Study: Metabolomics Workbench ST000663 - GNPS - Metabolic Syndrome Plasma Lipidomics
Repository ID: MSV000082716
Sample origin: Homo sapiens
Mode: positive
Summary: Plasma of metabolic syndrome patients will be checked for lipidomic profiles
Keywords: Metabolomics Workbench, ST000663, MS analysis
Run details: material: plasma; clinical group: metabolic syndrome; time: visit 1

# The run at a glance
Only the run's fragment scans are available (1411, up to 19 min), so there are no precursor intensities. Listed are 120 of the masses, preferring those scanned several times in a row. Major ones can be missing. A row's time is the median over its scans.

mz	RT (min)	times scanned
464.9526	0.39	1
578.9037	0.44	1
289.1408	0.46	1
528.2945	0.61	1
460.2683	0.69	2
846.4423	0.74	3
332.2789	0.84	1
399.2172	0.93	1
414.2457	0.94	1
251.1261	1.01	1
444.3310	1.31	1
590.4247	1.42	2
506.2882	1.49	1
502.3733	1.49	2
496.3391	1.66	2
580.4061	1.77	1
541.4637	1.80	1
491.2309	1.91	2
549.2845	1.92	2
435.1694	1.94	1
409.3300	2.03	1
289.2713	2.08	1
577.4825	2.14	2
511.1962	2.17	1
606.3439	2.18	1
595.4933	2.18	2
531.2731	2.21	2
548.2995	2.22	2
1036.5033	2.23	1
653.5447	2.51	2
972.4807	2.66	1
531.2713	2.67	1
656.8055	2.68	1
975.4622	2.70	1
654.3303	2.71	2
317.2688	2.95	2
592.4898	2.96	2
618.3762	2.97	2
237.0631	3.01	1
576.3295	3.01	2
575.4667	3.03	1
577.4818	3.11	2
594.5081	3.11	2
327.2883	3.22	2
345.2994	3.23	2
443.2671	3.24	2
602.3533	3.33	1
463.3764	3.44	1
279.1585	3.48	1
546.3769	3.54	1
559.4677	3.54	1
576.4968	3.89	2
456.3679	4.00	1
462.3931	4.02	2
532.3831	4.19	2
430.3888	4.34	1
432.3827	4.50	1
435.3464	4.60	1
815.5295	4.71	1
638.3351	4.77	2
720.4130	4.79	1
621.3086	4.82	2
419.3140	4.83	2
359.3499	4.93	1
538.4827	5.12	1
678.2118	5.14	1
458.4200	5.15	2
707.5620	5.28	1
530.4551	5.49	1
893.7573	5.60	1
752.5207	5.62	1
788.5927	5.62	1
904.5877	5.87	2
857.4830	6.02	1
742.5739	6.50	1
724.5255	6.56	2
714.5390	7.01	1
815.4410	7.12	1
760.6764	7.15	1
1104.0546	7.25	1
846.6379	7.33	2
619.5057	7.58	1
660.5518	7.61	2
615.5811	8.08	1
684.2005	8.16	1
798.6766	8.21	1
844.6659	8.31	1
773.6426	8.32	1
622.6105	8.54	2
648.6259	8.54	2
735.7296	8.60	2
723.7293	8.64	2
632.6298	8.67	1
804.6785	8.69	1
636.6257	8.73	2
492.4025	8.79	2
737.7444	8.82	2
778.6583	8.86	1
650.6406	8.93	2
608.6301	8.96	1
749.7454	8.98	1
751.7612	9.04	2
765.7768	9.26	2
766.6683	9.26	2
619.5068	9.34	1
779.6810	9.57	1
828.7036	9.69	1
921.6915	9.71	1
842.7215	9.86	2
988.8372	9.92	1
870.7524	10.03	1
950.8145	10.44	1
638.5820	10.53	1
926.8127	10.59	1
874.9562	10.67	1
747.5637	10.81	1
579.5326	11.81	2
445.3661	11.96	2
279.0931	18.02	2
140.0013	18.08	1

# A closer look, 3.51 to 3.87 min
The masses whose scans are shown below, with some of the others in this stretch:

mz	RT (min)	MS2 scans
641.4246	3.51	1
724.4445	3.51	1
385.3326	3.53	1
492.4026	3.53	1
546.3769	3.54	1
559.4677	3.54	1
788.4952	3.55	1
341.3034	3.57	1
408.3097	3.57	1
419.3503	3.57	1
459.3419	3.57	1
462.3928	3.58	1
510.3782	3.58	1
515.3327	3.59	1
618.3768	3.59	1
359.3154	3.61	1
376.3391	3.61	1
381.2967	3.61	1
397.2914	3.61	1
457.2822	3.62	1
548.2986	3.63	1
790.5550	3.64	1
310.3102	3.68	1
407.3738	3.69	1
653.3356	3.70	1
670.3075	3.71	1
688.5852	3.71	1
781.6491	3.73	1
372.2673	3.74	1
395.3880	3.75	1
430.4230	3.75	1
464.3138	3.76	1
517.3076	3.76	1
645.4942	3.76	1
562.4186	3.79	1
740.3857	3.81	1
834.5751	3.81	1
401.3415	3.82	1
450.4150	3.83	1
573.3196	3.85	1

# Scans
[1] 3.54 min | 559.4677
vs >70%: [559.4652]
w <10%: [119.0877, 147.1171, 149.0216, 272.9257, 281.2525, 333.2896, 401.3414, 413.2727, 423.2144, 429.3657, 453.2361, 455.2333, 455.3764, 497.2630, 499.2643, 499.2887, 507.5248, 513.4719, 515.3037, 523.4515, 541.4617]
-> Precursor loses H2O to 541.4617, 2 H2O to 523.4515. Small ions: 147.1171 C11H15+.

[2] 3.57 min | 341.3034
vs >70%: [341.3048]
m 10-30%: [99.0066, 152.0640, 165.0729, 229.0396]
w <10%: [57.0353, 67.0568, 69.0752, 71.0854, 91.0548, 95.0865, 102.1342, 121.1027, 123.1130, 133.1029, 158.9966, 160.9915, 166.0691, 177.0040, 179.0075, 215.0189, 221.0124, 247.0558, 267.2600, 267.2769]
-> Best ion formula, uncertain: C21H41O3+.

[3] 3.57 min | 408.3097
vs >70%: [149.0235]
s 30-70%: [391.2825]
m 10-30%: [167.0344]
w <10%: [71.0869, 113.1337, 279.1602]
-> Likely formula C24H38O4 ([M+NH4]+, ion C24H42NO4+). Confidence 0.87. Likely class: Benzene and substituted derivatives.
Peaks: 391.2825: C24H39O4+ (NH3 lost); 279.1602: C16H23O4+ (C8H19N lost); 167.0344: C8H7O4+; 149.0235: C8H5O3+

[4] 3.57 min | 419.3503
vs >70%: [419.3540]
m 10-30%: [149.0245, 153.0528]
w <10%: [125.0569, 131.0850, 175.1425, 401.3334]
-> Best ion formula, uncertain: C27H47O3+. This scan alone may not settle the call.

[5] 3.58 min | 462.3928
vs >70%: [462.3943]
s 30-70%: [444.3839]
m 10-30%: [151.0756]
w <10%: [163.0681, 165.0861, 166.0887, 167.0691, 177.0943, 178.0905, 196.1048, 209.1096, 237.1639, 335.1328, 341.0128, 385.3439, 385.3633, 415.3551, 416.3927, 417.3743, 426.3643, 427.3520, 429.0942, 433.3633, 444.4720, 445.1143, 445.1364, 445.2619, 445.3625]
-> Best ion formula, uncertain: C29H52NO3+. Confidence 0.83.
Peaks: 462.3943: precursor; 444.3839: C29H50NO2+ (H2O lost); 417.3743: C28H49O2+ (CH3NO lost); 237.1639: C18H21+; 151.0756: C9H11O2+

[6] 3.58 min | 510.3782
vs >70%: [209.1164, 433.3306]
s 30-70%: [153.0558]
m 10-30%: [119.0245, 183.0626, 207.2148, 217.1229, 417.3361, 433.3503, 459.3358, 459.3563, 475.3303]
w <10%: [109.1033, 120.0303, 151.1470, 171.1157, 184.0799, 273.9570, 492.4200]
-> Best ion formula, uncertain: C29H52NO6+. Another ion of the same compound would help confirm this. Confidence 0.54.
Peaks: 459.3358: C28H45NO4+•; 433.3503: C24H49O6+ (C5H3N lost); 433.3306: C27H45O4+ (C2H7NO2 lost); 417.3361: C27H45O3+ (C2H7NO3 lost); 217.1229: C14H17O2+; 209.1164: C12H17O3+; 153.0558: C8H9O3+

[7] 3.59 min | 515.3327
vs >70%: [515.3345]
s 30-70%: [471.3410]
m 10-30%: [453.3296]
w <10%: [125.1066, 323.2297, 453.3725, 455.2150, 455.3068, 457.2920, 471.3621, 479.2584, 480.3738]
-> Best ion formula, uncertain: C29H48NaO6+. This scan alone may not settle the call.

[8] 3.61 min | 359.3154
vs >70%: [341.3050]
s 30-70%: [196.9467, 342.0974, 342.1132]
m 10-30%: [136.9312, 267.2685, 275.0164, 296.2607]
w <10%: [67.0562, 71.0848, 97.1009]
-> Best ion formula, uncertain: C21H43O4+.

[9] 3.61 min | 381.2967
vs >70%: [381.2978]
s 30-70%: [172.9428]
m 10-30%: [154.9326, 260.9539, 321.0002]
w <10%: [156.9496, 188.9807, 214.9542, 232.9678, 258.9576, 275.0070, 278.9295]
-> Composition C21H42NaO4+; not identified further. Another ion of the same compound would help confirm this.

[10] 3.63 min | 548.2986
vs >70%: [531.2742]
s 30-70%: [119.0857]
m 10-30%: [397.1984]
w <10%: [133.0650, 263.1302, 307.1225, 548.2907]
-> Likely formula C33H38O6 ([M+NH4]+, ion C33H42NO6+). Confidence 0.90.
Peaks: 531.2742: C33H39O6+ (NH3 lost); 133.0650: C9H9O+; 119.0857: C9H11+

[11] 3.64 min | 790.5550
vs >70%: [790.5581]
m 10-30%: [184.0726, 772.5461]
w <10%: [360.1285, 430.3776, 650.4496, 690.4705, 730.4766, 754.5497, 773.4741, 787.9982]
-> Best ion formula, uncertain: C42H81NO10P+. Confidence 0.90. Likely class: Glycerophospholipids.
Peaks: 790.5581: precursor; 772.5461: C42H79NO9P+ (H2O lost); 690.4705: C36H69NO9P+ (C6H12O lost); 184.0726: C5H15NO4P+

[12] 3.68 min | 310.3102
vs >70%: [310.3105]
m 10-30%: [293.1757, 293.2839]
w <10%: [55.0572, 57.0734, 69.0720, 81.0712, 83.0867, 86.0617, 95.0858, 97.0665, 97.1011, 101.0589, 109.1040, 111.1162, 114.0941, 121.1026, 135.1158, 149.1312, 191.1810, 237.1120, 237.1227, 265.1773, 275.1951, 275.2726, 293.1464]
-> Best ion formula, uncertain: C20H40NO+. This scan alone may not settle the call.

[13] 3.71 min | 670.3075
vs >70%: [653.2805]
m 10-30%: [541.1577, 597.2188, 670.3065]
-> Candidate ion formulas, none certain: C36H45N3NaO8+ 0.10.

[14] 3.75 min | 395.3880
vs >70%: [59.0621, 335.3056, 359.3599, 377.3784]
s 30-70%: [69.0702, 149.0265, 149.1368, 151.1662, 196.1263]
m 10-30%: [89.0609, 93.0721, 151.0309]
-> Best ion formula, uncertain: C26H51O2+. This scan alone may not settle the call.

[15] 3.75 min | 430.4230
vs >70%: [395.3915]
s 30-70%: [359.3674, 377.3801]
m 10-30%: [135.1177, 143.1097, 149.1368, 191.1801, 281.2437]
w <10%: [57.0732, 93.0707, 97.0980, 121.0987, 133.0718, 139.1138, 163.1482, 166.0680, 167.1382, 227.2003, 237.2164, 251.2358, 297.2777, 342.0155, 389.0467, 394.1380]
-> Likely formula C26H52O3 ([M+NH4]+, ion C26H56NO3+). Confidence 0.94. Likely class: Fatty Acyls.
Peaks: 395.3915: C26H51O2+ (H2O + NH3 lost); 377.3801: C26H49O+ (2 H2O + NH3 lost); 359.3674: C26H47+; 227.2003: C14H27O2+; 191.1801: C14H23+; 163.1482: C12H19+; 135.1177: C10H15+; 93.0707: C7H9+
Structure candidates for C26H52O3 [M+NH4]+, most likely first: 0.05 16-hydroxyhexacosanoic acid, CCCCCCCCCCC(O)CCCCCCCCCCCCCCC(=O)O; 0.04 17-hydroxyhexacosanoic acid, CCCCCCCCCC(O)CCCCCCCCCCCCCCCC(=O)O; 0.04 15-hydroxyhexacosanoic acid, CCCCCCCCCCCC(O)CCCCCCCCCCCCCC(=O)O; 0.04 14-hydroxyhexacosanoic acid, CCCCCCCCCCCCC(O)CCCCCCCCCCCCC(=O)O; 0.04 20-hydroxyhexacosanoic acid, CCCCCCC(O)CCCCCCCCCCCCCCCCCCC(=O)O; 0.79 not listed

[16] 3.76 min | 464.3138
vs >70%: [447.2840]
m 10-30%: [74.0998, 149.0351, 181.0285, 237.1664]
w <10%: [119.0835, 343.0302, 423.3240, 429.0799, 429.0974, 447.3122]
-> Candidate ion formulas, none certain: C25H42N3O5+ 0.15.

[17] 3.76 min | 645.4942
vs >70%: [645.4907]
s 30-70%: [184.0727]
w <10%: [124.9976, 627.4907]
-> Level 3: SM 30:2;O2 | C35H69N2O6P | [M+H]+.
Peaks: 645.4907: precursor; 627.4907: C35H68N2O5P+ (H2O lost); 184.0727: C5H15NO4P+

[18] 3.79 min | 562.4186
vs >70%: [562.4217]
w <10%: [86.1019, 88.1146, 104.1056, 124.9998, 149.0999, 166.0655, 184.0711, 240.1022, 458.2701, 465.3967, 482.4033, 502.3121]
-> Best ion formula, uncertain: C30H61NO6P+. This scan alone may not settle the call.

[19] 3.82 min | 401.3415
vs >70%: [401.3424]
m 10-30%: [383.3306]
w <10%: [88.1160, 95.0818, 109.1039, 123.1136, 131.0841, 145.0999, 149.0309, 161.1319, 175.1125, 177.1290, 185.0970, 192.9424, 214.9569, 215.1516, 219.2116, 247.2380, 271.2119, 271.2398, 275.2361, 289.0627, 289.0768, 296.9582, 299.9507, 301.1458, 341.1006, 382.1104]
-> Likely formula C27H44O2 ([M+H]+, ion C27H45O2+).

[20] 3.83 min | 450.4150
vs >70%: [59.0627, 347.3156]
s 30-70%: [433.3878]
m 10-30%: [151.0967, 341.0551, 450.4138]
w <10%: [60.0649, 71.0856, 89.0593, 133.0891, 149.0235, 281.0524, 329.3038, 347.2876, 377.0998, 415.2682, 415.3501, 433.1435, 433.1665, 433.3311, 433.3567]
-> Best ion formula, uncertain: C25H56NO5+. Confidence 0.61.
Peaks: 450.4138: precursor; 433.3878: C25H53O5+ (NH3 lost); 347.3156: C20H43O4+ (C5H13NO lost); 151.0967: C6H15O4+

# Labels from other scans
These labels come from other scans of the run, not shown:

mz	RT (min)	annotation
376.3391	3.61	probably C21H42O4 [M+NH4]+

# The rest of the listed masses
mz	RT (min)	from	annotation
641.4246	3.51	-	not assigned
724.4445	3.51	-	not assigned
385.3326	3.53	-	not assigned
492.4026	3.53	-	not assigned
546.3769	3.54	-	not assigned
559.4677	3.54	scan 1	not assigned
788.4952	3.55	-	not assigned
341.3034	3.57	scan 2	tentatively C21H41O3+
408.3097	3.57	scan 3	probably C24H38O4 [M+NH4]+
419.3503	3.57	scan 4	tentatively C27H47O3+
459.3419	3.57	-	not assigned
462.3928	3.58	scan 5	tentatively C29H52NO3+
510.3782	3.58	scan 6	tentatively C29H52NO6+
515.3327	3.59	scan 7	tentatively C29H48NaO6+
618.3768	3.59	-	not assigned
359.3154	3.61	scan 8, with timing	probably [M+H]+ of the molecule that gives 376.3391 (C21H42O4)
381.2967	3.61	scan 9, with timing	probably [M+Na]+ of the molecule that gives 376.3391 (C21H42O4)
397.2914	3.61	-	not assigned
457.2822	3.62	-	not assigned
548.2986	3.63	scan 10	probably C33H38O6 [M+NH4]+
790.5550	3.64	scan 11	tentatively C42H81NO10P+
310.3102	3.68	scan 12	tentatively C20H40NO+
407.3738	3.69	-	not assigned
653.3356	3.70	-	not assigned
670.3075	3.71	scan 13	not assigned
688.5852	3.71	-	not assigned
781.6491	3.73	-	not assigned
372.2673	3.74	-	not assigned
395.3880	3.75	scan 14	tentatively C26H51O2+
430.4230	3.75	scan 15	probably C26H52O3 [M+NH4]+
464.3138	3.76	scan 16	not assigned
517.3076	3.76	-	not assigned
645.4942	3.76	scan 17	SM 30:2;O2, C35H69N2O6P [M+H]+
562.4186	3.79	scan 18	tentatively C30H61NO6P+
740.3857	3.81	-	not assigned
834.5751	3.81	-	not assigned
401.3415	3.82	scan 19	probably C27H44O2 [M+H]+
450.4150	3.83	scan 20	tentatively C25H56NO5+
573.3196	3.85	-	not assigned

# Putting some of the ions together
- At 3.61 min, 3 masses probably come from one molecule, C21H42O4: 376.3391 [M+NH4]+, 359.3154 [M+H]+ and 381.2967 [M+Na]+.